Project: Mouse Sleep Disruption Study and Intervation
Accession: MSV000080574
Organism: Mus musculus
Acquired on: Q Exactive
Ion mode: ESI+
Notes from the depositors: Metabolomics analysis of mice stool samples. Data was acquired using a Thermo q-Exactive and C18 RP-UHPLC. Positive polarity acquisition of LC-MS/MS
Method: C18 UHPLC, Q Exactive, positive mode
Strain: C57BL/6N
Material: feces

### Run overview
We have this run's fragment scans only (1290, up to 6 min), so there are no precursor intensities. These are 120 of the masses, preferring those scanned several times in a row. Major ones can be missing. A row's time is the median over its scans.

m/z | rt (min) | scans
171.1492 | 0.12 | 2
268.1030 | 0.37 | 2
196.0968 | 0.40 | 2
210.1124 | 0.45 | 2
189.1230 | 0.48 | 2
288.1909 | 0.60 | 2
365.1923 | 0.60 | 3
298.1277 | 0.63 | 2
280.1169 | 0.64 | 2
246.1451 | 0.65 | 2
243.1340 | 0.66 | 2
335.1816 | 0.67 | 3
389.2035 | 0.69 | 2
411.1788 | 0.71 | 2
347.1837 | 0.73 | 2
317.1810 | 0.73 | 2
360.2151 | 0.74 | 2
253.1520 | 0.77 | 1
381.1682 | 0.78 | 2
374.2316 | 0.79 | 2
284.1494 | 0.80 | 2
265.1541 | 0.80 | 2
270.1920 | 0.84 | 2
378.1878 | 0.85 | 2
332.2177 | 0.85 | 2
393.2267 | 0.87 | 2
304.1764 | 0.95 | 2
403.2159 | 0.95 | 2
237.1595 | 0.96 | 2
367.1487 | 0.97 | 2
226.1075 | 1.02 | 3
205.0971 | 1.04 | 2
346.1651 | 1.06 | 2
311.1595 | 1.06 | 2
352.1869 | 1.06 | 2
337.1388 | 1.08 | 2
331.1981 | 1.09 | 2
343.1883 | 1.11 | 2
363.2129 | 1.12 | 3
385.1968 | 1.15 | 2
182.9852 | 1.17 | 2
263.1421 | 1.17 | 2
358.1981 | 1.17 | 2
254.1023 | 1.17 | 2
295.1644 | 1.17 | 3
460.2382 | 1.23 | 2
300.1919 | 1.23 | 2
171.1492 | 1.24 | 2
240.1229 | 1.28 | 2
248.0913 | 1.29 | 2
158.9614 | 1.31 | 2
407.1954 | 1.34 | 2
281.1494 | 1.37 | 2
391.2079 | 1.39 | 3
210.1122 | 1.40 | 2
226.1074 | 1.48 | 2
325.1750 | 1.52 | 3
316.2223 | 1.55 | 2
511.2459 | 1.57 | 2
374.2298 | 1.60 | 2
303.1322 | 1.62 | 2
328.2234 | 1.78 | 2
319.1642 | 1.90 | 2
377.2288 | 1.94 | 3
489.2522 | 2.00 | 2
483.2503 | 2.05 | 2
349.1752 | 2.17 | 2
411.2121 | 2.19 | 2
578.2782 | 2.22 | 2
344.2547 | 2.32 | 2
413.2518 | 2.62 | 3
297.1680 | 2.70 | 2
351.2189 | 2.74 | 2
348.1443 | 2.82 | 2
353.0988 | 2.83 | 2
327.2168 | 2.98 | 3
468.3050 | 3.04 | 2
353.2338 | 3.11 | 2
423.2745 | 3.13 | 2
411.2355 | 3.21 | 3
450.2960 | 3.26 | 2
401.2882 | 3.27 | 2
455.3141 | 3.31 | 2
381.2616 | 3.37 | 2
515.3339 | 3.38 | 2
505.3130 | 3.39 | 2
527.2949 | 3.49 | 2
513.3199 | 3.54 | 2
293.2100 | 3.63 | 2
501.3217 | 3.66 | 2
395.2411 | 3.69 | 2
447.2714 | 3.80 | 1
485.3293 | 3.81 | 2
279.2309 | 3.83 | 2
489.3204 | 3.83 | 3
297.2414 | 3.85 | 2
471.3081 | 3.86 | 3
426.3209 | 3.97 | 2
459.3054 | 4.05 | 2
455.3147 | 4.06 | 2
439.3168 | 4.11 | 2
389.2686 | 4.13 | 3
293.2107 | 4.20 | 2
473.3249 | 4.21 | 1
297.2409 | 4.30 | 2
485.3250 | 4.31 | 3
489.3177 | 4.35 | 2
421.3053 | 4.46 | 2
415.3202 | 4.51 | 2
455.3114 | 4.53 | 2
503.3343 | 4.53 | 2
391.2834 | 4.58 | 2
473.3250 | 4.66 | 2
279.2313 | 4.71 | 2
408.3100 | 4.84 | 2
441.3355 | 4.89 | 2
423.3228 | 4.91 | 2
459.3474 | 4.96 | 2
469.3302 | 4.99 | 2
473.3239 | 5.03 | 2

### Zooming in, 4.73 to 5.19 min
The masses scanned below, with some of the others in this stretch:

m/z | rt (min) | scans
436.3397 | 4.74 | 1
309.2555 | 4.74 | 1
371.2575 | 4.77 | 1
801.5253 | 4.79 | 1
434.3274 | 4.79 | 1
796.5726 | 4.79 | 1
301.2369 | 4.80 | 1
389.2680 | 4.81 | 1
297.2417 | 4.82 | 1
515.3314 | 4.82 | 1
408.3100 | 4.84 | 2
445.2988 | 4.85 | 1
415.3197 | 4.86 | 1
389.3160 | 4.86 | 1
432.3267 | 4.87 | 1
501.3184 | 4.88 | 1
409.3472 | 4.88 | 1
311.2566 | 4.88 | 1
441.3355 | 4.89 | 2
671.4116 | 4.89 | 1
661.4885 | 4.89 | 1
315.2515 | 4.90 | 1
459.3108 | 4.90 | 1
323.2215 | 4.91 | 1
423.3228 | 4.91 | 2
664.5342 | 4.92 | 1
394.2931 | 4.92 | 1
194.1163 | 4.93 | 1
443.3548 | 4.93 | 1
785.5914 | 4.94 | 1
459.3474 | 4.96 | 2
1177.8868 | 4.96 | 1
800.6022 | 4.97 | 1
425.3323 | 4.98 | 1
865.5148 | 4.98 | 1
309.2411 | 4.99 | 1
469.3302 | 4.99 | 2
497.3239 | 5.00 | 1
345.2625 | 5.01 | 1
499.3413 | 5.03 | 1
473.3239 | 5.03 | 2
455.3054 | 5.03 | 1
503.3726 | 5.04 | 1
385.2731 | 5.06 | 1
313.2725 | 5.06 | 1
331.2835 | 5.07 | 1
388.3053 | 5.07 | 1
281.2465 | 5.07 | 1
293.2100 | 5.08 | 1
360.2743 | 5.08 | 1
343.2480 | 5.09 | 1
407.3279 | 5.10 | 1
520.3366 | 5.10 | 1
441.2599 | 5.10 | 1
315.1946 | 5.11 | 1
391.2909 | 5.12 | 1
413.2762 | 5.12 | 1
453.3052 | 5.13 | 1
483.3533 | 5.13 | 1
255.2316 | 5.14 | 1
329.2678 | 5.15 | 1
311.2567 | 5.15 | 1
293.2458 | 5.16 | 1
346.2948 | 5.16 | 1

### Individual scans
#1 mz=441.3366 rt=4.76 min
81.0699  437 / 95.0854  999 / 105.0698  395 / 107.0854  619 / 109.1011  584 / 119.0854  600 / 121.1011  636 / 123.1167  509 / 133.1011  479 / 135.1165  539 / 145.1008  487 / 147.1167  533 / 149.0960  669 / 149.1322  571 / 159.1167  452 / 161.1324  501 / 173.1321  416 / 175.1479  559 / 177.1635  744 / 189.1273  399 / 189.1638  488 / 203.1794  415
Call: Ion formula C29H45O3+; adduct and structure open.
Annotated peaks: 81.0699 C6H9+; 95.0854 C7H11+; 105.0698 C8H9+; 107.0854 C8H11+; 109.1011 C8H13+; 119.0854 C9H11+; 121.1011 C9H13+; 123.1167 C9H15+; 133.1011 C10H13+; 135.1165 C10H15+; 145.1008 C11H13+; 147.1167 C11H15+; 149.0960 C10H13O+; 149.1322 C11H17+; 159.1167 C12H15+; 161.1324 C12H17+; 173.1321 C13H17+; 175.1479 C13H19+; 177.1635 C13H21+; 189.1273 C13H17O+; 189.1638 C14H21+; 203.1794 C15H23+

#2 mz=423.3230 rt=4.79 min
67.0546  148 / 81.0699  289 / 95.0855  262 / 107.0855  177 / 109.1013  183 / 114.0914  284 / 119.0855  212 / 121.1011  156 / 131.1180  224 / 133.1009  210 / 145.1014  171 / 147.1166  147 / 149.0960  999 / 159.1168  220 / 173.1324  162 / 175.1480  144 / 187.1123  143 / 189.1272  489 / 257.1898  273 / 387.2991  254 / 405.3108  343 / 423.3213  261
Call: Ion formula C29H43O2+; adduct and structure open.
Annotated peaks: 67.0546 C5H7+; 81.0699 C6H9+; 95.0855 C7H11+; 107.0855 C8H11+; 109.1013 C8H13+; 119.0855 C9H11+; 121.1011 C9H13+; 133.1009 C10H13+; 145.1014 C11H13+; 147.1166 C11H15+; 149.0960 C10H13O+; 159.1168 C12H15+; 173.1324 C13H17+; 175.1480 C13H19+; 187.1123 C13H15O+; 189.1272 C13H17O+; 257.1898 C18H25O+; 423.3213 C29H43O2+ precursor

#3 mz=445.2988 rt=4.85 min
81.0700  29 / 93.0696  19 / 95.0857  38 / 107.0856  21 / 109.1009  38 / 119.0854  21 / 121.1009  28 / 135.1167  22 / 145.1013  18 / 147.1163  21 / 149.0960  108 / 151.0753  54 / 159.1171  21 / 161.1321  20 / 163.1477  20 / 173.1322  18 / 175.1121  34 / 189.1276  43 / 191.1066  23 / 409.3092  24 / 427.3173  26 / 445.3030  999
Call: Low-mass fragments fit 173.1322 C13H17+, 163.1477 C12H19+, 161.1321 C12H17+, 159.1171 C12H15+, 147.1163 C11H15+, 145.1013 C11H13+, 135.1167 C10H15+, 121.1009 C9H13+, 119.0854 C9H11+, 109.1009 C8H13+, 107.0856 C8H11+, 95.0857 C7H11+, 93.0696 C7H9+, 81.0700 C6H9+. No confident formula. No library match.

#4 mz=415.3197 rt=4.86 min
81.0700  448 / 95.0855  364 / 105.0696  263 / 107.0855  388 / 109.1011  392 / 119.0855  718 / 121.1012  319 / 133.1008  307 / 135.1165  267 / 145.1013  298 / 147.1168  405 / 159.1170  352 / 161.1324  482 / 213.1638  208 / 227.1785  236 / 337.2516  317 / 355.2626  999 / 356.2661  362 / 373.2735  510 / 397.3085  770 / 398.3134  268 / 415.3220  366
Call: Precursor loses H2O to 397.3085, C3H6 to 373.2735. Low-mass fragments fit 161.1324 C12H17+, 159.1170 C12H15+, 147.1168 C11H15+, 145.1013 C11H13+, 135.1165 C10H15+, 133.1008 C10H13+, 121.1012 C9H13+, 119.0855 C9H11+, 109.1011 C8H13+, 107.0855 C8H11+, 105.0696 C8H9+, 95.0855 C7H11+, 81.0700 C6H9+. No confident formula. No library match.

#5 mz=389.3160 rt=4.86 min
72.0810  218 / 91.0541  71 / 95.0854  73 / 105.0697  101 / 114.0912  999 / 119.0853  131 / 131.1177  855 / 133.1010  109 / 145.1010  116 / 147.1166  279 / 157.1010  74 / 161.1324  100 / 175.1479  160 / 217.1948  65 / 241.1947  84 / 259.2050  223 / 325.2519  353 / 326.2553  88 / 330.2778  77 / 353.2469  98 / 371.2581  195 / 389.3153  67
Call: Low-mass fragments fit 161.1324 C12H17+, 157.1010 C12H13+, 147.1166 C11H15+, 145.1010 C11H13+, 133.1010 C10H13+, 119.0853 C9H11+, 105.0697 C8H9+, 95.0854 C7H11+, 91.0541 C7H7+, 72.0810 C4H10N+. Tentative formulas, best first: C24H41N2O2+ 0.34. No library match.

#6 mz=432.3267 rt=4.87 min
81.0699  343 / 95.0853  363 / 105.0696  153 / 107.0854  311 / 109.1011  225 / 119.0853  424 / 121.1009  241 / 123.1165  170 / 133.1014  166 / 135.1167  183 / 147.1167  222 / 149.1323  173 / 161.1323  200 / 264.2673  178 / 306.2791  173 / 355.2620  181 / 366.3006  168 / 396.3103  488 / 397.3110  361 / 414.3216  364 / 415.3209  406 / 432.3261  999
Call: Low-mass fragments fit 161.1323 C12H17+, 149.1323 C11H17+, 147.1167 C11H15+, 135.1167 C10H15+, 133.1014 C10H13+, 123.1165 C9H15+, 121.1009 C9H13+, 119.0853 C9H11+, 109.1011 C8H13+, 107.0854 C8H11+, 105.0696 C8H9+, 95.0853 C7H11+, 81.0699 C6H9+. No confident formula. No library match.

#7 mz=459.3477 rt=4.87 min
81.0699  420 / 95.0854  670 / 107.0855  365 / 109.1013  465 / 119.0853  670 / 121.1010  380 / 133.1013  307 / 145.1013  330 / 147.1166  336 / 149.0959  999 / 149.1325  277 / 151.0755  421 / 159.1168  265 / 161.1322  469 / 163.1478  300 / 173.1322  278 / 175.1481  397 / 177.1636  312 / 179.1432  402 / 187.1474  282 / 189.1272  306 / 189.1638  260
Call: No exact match. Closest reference: Obeticholic acid, CCC1C(O)C2C3CCC(C(C)CCC(=O)O)C3(C)CCC2C2(C)CCC(O)CC12 ([M+H-H2O]+ 403.3207), shifted by +56.0262 (+C3H4O). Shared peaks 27, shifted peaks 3. That gives C29H47O4+. Treat the relationship as a lead only.
Annotated peaks: 81.0699 C6H9+; 95.0854 C7H11+; 107.0855 C8H11+; 109.1013 C8H13+; 119.0853 C9H11+; 121.1010 C9H13+; 133.1013 C10H13+; 145.1013 C11H13+; 147.1166 C11H15+; 149.0959 C10H13O+; 149.1325 C11H17+; 159.1168 C12H15+; 161.1322 C12H17+; 163.1478 C12H19+; 173.1322 C13H17+; 175.1481 C13H19+; 177.1636 C13H21+; 179.1432 C12H19O+; 187.1474 C14H19+; 189.1272 C13H17O+; 189.1638 C14H21+

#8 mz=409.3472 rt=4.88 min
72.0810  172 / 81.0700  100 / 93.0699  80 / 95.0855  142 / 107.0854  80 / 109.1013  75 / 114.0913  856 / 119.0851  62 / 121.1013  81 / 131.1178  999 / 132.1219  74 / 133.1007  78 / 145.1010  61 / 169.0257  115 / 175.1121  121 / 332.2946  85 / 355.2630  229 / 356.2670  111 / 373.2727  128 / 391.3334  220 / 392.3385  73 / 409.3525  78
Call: Ion formula C29H45O+; adduct and structure open. This scan alone may not settle the call. Some main peaks are unassigned, so the spectrum may be mixed.

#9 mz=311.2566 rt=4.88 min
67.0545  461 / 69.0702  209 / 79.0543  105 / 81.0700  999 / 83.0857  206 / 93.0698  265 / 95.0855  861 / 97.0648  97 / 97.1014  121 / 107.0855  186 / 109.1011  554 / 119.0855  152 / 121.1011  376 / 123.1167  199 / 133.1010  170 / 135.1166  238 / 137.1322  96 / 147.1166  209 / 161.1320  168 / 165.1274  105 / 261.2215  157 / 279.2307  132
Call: Ion formula C19H35O3+; adduct and structure open. This scan alone may not settle the call.
Annotated peaks: 67.0545 C5H7+; 69.0702 C5H9+; 79.0543 C6H7+; 81.0700 C6H9+; 83.0857 C6H11+; 93.0698 C7H9+; 95.0855 C7H11+; 97.0648 C6H9O+; 97.1014 C7H13+; 107.0855 C8H11+; 109.1011 C8H13+; 119.0855 C9H11+; 121.1011 C9H13+; 123.1167 C9H15+; 133.1010 C10H13+; 135.1166 C10H15+; 137.1322 C10H17+; 147.1166 C11H15+; 161.1320 C12H17+; 165.1274 C11H17O+; 261.2215 C18H29O+; 279.2307 C18H31O2+ (CH4O lost)

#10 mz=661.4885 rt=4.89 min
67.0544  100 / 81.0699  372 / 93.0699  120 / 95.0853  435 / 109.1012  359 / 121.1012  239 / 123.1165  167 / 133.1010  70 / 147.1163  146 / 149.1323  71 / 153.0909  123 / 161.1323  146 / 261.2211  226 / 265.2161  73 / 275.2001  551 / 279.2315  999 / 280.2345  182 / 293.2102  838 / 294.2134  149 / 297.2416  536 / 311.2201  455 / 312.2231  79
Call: Tentative formulas, best first: C36H69O10+ 0.50. If right, neutral C36H68O10, [M+H]+. Under C36H69O10+: peaks explained: 311.2201 C18H31O4+, 297.2416 C18H33O3+, 293.2102 C18H29O3+, 279.2315 C18H31O2+, 275.2001 C18H27O2+, 265.2161 C17H29O2+, 261.2211 C18H29O+, 161.1323 C12H17+, 153.0909 C9H13O2+, 149.1323 C11H17+, 147.1163 C11H15+, 133.1010 C10H13+, 123.1165 C9H15+, 121.1012 C9H13+, 109.1012 C8H13+, 95.0853 C7H11+, 93.0699 C7H9+, 81.0699 C6H9+, 67.0544 C5H7+. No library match.

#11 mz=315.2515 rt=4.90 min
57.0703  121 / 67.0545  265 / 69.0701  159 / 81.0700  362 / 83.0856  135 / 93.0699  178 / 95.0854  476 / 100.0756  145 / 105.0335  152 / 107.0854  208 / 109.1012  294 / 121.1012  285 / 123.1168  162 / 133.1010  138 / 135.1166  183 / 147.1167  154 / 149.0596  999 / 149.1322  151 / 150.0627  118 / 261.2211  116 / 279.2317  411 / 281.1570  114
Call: Ion formula C18H35O4+; adduct and structure open.
Annotated peaks: 57.0703 C4H9+; 67.0545 C5H7+; 69.0701 C5H9+; 81.0700 C6H9+; 83.0856 C6H11+; 93.0699 C7H9+; 95.0854 C7H11+; 105.0335 C7H5O+; 107.0854 C8H11+; 109.1012 C8H13+; 121.1012 C9H13+; 123.1168 C9H15+; 133.1010 C10H13+; 135.1166 C10H15+; 147.1167 C11H15+; 149.1322 C11H17+; 261.2211 C18H29O+ (3 H2O lost); 279.2317 C18H31O2+ (2 H2O lost)

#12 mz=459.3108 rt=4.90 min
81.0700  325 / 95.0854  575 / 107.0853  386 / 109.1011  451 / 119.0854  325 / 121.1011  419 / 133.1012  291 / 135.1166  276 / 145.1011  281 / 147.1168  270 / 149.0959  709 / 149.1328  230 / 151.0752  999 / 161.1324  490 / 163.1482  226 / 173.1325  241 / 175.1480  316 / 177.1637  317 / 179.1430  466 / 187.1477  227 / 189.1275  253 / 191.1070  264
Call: Ion formula C28H43O5+; adduct and structure open.
Annotated peaks: 81.0700 C6H9+; 95.0854 C7H11+; 107.0853 C8H11+; 109.1011 C8H13+; 119.0854 C9H11+; 121.1011 C9H13+; 133.1012 C10H13+; 135.1166 C10H15+; 145.1011 C11H13+; 147.1168 C11H15+; 149.0959 C10H13O+; 149.1328 C11H17+; 151.0752 C9H11O2+; 161.1324 C12H17+; 163.1482 C12H19+; 173.1325 C13H17+; 175.1480 C13H19+; 177.1637 C13H21+; 179.1430 C12H19O+; 187.1477 C14H19+; 189.1275 C13H17O+; 191.1070 C12H15O2+

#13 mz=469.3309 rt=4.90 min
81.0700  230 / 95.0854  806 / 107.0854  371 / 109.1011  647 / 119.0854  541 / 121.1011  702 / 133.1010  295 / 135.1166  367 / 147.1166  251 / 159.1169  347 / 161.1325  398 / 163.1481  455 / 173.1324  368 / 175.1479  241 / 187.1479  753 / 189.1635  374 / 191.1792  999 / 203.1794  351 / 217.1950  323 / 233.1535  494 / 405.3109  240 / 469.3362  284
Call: Ion formula C30H45O4+; adduct and structure open.
Annotated peaks: 81.0700 C6H9+; 95.0854 C7H11+; 107.0854 C8H11+; 109.1011 C8H13+; 119.0854 C9H11+; 121.1011 C9H13+; 133.1010 C10H13+; 135.1166 C10H15+; 147.1166 C11H15+; 159.1169 C12H15+; 161.1325 C12H17+; 163.1481 C12H19+; 173.1324 C13H17+; 175.1479 C13H19+; 187.1479 C14H19+; 189.1635 C14H21+; 191.1792 C14H23+; 203.1794 C15H23+; 217.1950 C16H25+; 233.1535 C15H21O2+; 469.3362 C30H45O4+ precursor

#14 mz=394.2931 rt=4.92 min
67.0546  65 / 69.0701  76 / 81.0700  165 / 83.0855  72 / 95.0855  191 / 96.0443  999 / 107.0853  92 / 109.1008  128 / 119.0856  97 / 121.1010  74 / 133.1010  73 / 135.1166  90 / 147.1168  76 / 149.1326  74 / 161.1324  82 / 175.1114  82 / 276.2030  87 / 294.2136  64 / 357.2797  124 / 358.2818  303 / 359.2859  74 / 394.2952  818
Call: Ion formula probably C23H40NO4+.
Annotated peaks: 67.0546 C5H7+; 69.0701 C5H9+; 81.0700 C6H9+; 83.0855 C6H11+; 95.0855 C7H11+; 96.0443 C5H6NO+; 107.0853 C8H11+; 109.1008 C8H13+; 119.0856 C9H11+; 121.1010 C9H13+; 133.1010 C10H13+; 135.1166 C10H15+; 147.1168 C11H15+; 149.1326 C11H17+; 161.1324 C12H17+; 175.1114 C12H15O+; 394.2952 C23H40NO4+ precursor

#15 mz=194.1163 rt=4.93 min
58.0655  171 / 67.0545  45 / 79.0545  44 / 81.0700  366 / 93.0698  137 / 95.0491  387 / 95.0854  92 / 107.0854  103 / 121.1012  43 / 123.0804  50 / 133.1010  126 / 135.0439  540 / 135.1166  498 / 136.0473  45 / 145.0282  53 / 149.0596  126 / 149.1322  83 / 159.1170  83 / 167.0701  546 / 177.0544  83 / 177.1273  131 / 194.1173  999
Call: Ion formula C11H16NO2+; adduct and structure open.
Annotated peaks: 58.0655 C3H8N+; 67.0545 C5H7+; 79.0545 C6H7+; 81.0700 C6H9+; 93.0698 C7H9+; 95.0491 C6H7O+ (C5H9NO lost); 95.0854 C7H11+ (C4H5NO2 lost); 107.0854 C8H11+ (C3H5NO2 lost); 121.1012 C9H13+ (C2H3NO2 lost); 123.0804 C8H11O+ (C3H5NO lost); 133.1010 C10H13+ (CH3NO2 lost); 135.0439 C8H7O2+ (C3H9N lost); 135.1166 C10H15+ (CHNO2 lost); 149.0596 C9H9O2+ (C2H7N lost); 194.1173 C11H16NO2+ precursor

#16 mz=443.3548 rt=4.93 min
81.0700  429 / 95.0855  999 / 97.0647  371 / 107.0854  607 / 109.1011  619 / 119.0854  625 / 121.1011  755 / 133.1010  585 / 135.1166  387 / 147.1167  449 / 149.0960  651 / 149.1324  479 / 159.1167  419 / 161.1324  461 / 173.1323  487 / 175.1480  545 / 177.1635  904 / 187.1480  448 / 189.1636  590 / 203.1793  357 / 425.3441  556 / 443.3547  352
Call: Ion formula C29H47O3+; adduct and structure open. This scan alone may not settle the call.
Annotated peaks: 81.0700 C6H9+; 95.0855 C7H11+; 97.0647 C6H9O+; 107.0854 C8H11+; 109.1011 C8H13+; 119.0854 C9H11+; 121.1011 C9H13+; 133.1010 C10H13+; 135.1166 C10H15+; 147.1167 C11H15+; 149.0960 C10H13O+; 149.1324 C11H17+; 159.1167 C12H15+; 161.1324 C12H17+; 173.1323 C13H17+; 175.1480 C13H19+; 177.1635 C13H21+; 187.1480 C14H19+; 189.1636 C14H21+; 203.1793 C15H23+; 425.3441 C29H45O2+ (H2O lost); 443.3547 C29H47O3+ precursor

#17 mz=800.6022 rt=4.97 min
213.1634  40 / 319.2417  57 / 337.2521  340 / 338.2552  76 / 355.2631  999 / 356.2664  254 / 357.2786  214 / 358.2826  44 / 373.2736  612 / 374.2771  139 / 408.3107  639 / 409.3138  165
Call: Ion formula probably C48H82NO8+. This ion alone may not settle the call.
Annotated peaks: 213.1634 C16H21+; 319.2417 C24H31+; 337.2521 C24H33O+; 355.2631 C24H35O2+; 357.2786 C24H37O2+; 373.2736 C24H37O3+; 408.3107 C24H42NO4+

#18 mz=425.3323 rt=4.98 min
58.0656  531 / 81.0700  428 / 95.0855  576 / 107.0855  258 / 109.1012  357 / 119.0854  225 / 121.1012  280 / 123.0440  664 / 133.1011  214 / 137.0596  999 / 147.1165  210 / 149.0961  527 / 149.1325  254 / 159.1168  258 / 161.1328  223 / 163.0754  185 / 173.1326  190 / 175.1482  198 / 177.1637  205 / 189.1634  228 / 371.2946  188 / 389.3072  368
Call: Low-mass fragments fit 173.1326 C13H17+, 161.1328 C12H17+, 159.1168 C12H15+, 149.1325 C11H17+, 147.1165 C11H15+, 133.1011 C10H13+, 121.1012 C9H13+, 119.0854 C9H11+, 109.1012 C8H13+, 107.0855 C8H11+, 95.0855 C7H11+, 81.0700 C6H9+, 58.0656 C3H8N+. No confident formula. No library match.

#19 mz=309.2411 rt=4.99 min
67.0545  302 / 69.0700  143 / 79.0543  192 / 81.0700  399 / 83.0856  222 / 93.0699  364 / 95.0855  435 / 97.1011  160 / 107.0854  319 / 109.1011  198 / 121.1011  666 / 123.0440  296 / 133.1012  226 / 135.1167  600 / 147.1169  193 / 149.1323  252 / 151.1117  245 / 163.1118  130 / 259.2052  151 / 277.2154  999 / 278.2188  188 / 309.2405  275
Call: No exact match. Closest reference: FA 18:1;O methyl ester ([M+H-H2O]+ 295.2632), shifted by +13.9793 (+O -H2). (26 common, 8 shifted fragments) Ion formula C19H33O3+. The formula is firmer than the structure.
Annotated peaks: 67.0545 C5H7+; 69.0700 C5H9+; 79.0543 C6H7+; 81.0700 C6H9+; 83.0856 C6H11+; 93.0699 C7H9+; 95.0855 C7H11+; 97.1011 C7H13+; 107.0854 C8H11+; 109.1011 C8H13+; 121.1011 C9H13+; 133.1012 C10H13+; 135.1167 C10H15+; 147.1169 C11H15+; 149.1323 C11H17+; 151.1117 C10H15O+; 163.1118 C11H15O+; 259.2052 C18H27O+; 277.2154 C18H29O2+ (CH4O lost); 309.2405 C19H33O3+ precursor

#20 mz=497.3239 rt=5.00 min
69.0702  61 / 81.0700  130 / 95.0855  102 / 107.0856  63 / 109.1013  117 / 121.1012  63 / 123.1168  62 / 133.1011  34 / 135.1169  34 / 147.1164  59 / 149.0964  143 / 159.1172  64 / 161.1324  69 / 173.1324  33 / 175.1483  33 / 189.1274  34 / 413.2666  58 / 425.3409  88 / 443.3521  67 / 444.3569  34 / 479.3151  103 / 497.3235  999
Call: Ion C29H46NaO5+, likely [M+Na]+ of C29H46O5; structure open.
Annotated peaks: 69.0702 C5H9+; 81.0700 C6H9+; 95.0855 C7H11+; 107.0856 C8H11+; 109.1013 C8H13+; 121.1012 C9H13+; 123.1168 C9H15+; 133.1011 C10H13+; 135.1169 C10H15+; 147.1164 C11H15+; 149.0964 C10H13O+; 159.1172 C12H15+; 161.1324 C12H17+; 173.1324 C13H17+; 175.1483 C13H19+; 189.1274 C13H17O+; 479.3151 C29H44NaO4+ (H2O lost); 497.3235 C29H46NaO5+ precursor

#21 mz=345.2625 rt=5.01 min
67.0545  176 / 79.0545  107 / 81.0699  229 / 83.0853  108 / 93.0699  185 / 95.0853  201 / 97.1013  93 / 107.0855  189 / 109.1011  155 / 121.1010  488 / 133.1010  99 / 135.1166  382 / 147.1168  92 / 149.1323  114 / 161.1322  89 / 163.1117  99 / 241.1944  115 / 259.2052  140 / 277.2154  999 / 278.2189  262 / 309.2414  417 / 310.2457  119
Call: Tentatively the lipid FA 18:1;O3 methyl ester (C19H36O5, [M+H]+).
Annotated peaks: 67.0545 C5H7+; 79.0545 C6H7+; 81.0699 C6H9+; 83.0853 C6H11+; 93.0699 C7H9+; 95.0853 C7H11+; 97.1013 C7H13+; 107.0855 C8H11+; 109.1011 C8H13+; 121.1010 C9H13+; 133.1010 C10H13+; 135.1166 C10H15+; 147.1168 C11H15+; 149.1323 C11H17+; 161.1322 C12H17+; 163.1117 C11H15O+; 241.1944 C18H25+; 259.2052 C18H27O+; 277.2154 C18H29O2+; 309.2414 C19H33O3+ (2 H2O lost)

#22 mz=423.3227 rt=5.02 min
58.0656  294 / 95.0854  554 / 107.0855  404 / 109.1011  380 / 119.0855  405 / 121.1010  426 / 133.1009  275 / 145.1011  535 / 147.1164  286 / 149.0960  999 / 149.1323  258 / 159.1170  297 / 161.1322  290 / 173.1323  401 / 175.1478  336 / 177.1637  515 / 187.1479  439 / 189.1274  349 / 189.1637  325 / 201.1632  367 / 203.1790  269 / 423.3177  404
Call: Ion formula probably C29H43O2+. This ion alone may not settle the call.
Annotated peaks: 95.0854 C7H11+; 107.0855 C8H11+; 109.1011 C8H13+; 119.0855 C9H11+; 121.1010 C9H13+; 133.1009 C10H13+; 145.1011 C11H13+; 147.1164 C11H15+; 149.0960 C10H13O+; 149.1323 C11H17+; 159.1170 C12H15+; 161.1322 C12H17+; 173.1323 C13H17+; 175.1478 C13H19+; 177.1637 C13H21+; 187.1479 C14H19+; 189.1274 C13H17O+; 189.1637 C14H21+; 201.1632 C15H21+; 203.1790 C15H23+

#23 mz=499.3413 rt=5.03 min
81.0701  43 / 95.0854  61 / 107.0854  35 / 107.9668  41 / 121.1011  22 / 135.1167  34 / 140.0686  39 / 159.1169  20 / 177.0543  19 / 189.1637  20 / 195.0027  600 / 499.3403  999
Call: Ion formula probably C31H47O5+. This scan alone may not settle the call.

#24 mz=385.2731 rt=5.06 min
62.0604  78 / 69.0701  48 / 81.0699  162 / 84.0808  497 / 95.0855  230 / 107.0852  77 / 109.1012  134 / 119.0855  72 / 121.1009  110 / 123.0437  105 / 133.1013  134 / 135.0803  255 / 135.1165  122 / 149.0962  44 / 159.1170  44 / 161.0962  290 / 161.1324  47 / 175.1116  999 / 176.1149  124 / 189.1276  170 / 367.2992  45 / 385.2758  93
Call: Low-mass fragments fit 135.1165 C10H15+, 133.1013 C10H13+, 121.1009 C9H13+, 119.0855 C9H11+, 109.1012 C8H13+, 107.0852 C8H11+, 95.0855 C7H11+, 84.0808 C5H10N+, 81.0699 C6H9+, 62.0604 C2H8NO+. Commonly read as 84.0808 (lysine or pipecolate immonium), though other structures fit. No confident formula. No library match.

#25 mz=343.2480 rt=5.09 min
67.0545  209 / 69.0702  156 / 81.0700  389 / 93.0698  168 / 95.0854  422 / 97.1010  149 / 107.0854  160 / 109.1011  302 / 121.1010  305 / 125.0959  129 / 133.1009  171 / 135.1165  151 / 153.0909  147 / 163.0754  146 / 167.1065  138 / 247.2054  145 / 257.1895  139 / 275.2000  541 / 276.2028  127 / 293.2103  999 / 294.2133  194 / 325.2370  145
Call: Ion C19H35O5+, likely [M+H]+ of C19H34O5; structure open.
Annotated peaks: 67.0545 C5H7+; 69.0702 C5H9+; 81.0700 C6H9+; 93.0698 C7H9+; 95.0854 C7H11+; 97.1010 C7H13+; 107.0854 C8H11+; 109.1011 C8H13+; 121.1010 C9H13+; 125.0959 C8H13O+; 133.1009 C10H13+; 135.1165 C10H15+; 153.0909 C9H13O2+; 163.0754 C10H11O2+; 167.1065 C10H15O2+; 247.2054 C17H27O+; 257.1895 C18H25O+; 275.2000 C18H27O2+; 293.2103 C18H29O3+; 325.2370 C19H33O4+ (H2O lost)
Ranked candidates for C19H34O5 [M+H]+: 13-Hydroxy-9-methoxy-10-oxo-11-octadecenoic acid, CCCCCC(O)C=CC(=O)C(CCCCCCCC(=O)O)OC: 0.09; not listed: 0.91

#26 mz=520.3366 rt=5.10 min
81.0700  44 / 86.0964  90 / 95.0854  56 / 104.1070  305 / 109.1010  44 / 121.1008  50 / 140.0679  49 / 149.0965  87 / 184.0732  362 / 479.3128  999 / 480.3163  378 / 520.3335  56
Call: Ion formula C26H51NO7P+; adduct and structure open. Class: Glycerophospholipids.
Annotated peaks: 81.0700 C6H9+; 86.0964 C5H12N+; 95.0854 C7H11+; 104.1070 C5H14NO+; 109.1010 C8H13+; 121.1008 C9H13+; 149.0965 C10H13O+; 184.0732 C5H15NO4P+; 479.3128 C24H48O7P+ (C2H3N lost); 520.3335 C26H51NO7P+ precursor

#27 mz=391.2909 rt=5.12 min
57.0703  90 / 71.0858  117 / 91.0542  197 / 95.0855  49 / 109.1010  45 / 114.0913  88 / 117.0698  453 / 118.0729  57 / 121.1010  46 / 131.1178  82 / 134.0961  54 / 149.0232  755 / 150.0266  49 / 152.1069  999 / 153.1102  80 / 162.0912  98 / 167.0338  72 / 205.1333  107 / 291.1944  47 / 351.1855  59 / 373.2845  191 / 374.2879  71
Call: Ion C23H39N2O3+, likely [M+H]+ of C23H38N2O3; structure open.
Annotated peaks: 57.0703 C4H9+; 71.0858 C5H11+; 91.0542 C7H7+; 95.0855 C7H11+; 109.1010 C8H13+; 114.0913 C6H12NO+; 117.0698 C9H9+; 121.1010 C9H13+; 131.1178 C6H15N2O+; 134.0961 C9H12N+; 149.0232 C8H5O3+; 152.1069 C9H14NO+; 162.0912 C10H12NO+; 205.1333 C12H17N2O+; 291.1944 C18H27O3+; 373.2845 C23H37N2O2+ (H2O lost)
Ranked candidates for C23H38N2O3 [M+H]+: CCCCCCCCCCC(=O)NC(C)C(=O)NC(CO)Cc1ccccc1 (in silico): 0.16; not listed: 0.84

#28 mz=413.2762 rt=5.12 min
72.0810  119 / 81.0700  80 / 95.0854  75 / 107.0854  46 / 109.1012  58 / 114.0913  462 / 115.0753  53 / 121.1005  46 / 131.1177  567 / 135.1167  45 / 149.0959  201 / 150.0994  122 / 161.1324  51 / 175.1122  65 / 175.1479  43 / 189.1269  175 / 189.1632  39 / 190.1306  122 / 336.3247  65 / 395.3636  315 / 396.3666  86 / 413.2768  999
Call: Ion C23H38N2NaO3+, likely [M+Na]+ of C23H38N2O3; structure open. This ion alone may not settle the call.
Annotated peaks: 72.0810 C4H10N+; 81.0700 C6H9+; 95.0854 C7H11+; 107.0854 C8H11+; 109.1012 C8H13+; 114.0913 C6H12NO+; 115.0753 C6H11O2+; 121.1005 C9H13+; 131.1177 C6H15N2O+; 135.1167 C10H15+; 149.0959 C10H13O+; 161.1324 C12H17+; 175.1122 C12H15O+; 175.1479 C13H19+; 189.1269 C13H17O+; 189.1632 C14H21+; 413.2768 C23H38N2NaO3+ precursor

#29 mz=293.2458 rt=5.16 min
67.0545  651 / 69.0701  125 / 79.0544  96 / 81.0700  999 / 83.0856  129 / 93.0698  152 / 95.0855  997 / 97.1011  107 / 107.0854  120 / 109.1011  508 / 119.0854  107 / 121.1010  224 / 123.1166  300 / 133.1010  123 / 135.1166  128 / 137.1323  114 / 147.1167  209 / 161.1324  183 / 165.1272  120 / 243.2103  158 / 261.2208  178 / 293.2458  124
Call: Ion formula probably C19H33O2+. This ion alone may not settle the call.
Annotated peaks: 67.0545 C5H7+; 69.0701 C5H9+; 79.0544 C6H7+; 81.0700 C6H9+; 83.0856 C6H11+; 93.0698 C7H9+; 95.0855 C7H11+; 97.1011 C7H13+; 107.0854 C8H11+; 109.1011 C8H13+; 119.0854 C9H11+; 121.1010 C9H13+; 123.1166 C9H15+; 133.1010 C10H13+; 135.1166 C10H15+; 137.1323 C10H17+; 147.1167 C11H15+; 161.1324 C12H17+; 165.1272 C11H17O+; 243.2103 C18H27+; 261.2208 C18H29O+ (CH4O lost); 293.2458 C19H33O2+ precursor

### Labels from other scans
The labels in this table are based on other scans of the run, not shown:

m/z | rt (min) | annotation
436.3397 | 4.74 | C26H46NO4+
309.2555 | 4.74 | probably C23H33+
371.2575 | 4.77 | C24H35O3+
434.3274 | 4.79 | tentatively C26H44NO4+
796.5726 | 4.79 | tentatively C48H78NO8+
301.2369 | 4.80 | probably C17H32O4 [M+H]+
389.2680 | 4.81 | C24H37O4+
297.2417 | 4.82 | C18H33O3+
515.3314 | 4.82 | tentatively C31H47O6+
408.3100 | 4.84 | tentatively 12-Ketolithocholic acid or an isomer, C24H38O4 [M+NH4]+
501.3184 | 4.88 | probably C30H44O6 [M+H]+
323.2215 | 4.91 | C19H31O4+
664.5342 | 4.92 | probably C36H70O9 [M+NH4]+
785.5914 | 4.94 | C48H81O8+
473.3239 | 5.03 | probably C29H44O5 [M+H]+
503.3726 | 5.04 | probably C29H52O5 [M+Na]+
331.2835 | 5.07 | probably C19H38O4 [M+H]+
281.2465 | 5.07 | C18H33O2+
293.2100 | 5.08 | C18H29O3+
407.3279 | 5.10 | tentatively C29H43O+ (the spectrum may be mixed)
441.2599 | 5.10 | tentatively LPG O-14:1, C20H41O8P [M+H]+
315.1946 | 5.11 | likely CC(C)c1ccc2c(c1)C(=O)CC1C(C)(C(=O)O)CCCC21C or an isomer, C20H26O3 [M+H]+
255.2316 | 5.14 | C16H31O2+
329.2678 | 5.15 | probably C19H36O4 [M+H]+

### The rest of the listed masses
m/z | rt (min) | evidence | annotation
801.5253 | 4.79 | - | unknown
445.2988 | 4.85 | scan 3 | unknown
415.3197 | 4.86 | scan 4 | unknown
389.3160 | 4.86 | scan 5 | unknown
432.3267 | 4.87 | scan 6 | unknown
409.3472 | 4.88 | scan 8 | probably C29H45O+ (the spectrum may be mixed)
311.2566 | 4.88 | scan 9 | probably C19H35O3+
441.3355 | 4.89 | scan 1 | C29H45O3+
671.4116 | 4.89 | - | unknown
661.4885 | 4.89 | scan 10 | unknown
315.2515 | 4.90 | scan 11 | C18H35O4+
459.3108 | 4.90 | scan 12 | C28H43O5+
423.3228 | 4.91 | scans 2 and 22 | C29H43O2+
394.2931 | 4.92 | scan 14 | tentatively C23H40NO4+
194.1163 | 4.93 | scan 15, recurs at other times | C11H16NO2+ (perhaps background, or a peak's tail)
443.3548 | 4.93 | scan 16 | probably C29H47O3+
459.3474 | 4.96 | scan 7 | C29H47O4+
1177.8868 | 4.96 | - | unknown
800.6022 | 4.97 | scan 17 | tentatively C48H82NO8+
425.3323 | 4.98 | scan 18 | unknown
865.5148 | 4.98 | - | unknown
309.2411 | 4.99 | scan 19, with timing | probably [M+H-2H2O]+ of the molecule that gives 345.2625 (tentatively FA 18:1;O3 methyl ester)
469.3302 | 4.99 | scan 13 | C30H45O4+
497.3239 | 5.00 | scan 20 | probably C29H46O5 [M+Na]+
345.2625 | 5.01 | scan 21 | tentatively FA 18:1;O3 methyl ester, C19H36O5 [M+H]+
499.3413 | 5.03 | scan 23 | tentatively C31H47O5+
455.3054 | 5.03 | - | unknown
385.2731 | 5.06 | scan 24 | unknown
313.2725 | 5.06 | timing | probably [M+H-H2O]+ of the molecule that gives 331.2835 (C19H38O4)
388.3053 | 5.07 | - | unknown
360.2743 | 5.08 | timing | probably [M+NH4]+ of the molecule that gives 343.2480 (C19H34O5)
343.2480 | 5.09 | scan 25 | probably C19H34O5 [M+H]+
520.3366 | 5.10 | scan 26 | C26H51NO7P+
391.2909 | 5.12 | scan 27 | probably C23H38N2O3 [M+H]+
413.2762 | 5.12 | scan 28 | probably C23H38N2O3 [M+Na]+
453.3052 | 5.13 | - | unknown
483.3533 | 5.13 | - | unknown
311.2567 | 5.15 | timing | probably [M+H-H2O]+ of the molecule that gives 329.2678 (C19H36O4)
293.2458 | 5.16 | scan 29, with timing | probably [M+H-2H2O]+ of the molecule that gives 329.2678 (C19H36O4)
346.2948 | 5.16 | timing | probably [M+NH4]+ of the molecule that gives 329.2678 (C19H36O4)

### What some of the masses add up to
- At 5.01 min, 2 masses probably come from one molecule, tentatively FA 18:1;O3 methyl ester (C19H36O5): 345.2625 [M+H]+ and 309.2411 [M+H-2H2O]+.
- At 5.07 min, 2 masses probably come from one molecule, C19H38O4: 331.2835 [M+H]+ and 313.2725 [M+H-H2O]+.
- At 5.09 min, 2 masses probably come from one molecule, C19H34O5: 343.2480 [M+H]+ and 360.2743 [M+NH4]+.
- At 5.15 min, 4 masses probably come from one molecule, C19H36O4: 329.2678 [M+H]+, 346.2948 [M+NH4]+, 311.2567 [M+H-H2O]+ and 293.2458 [M+H-2H2O]+.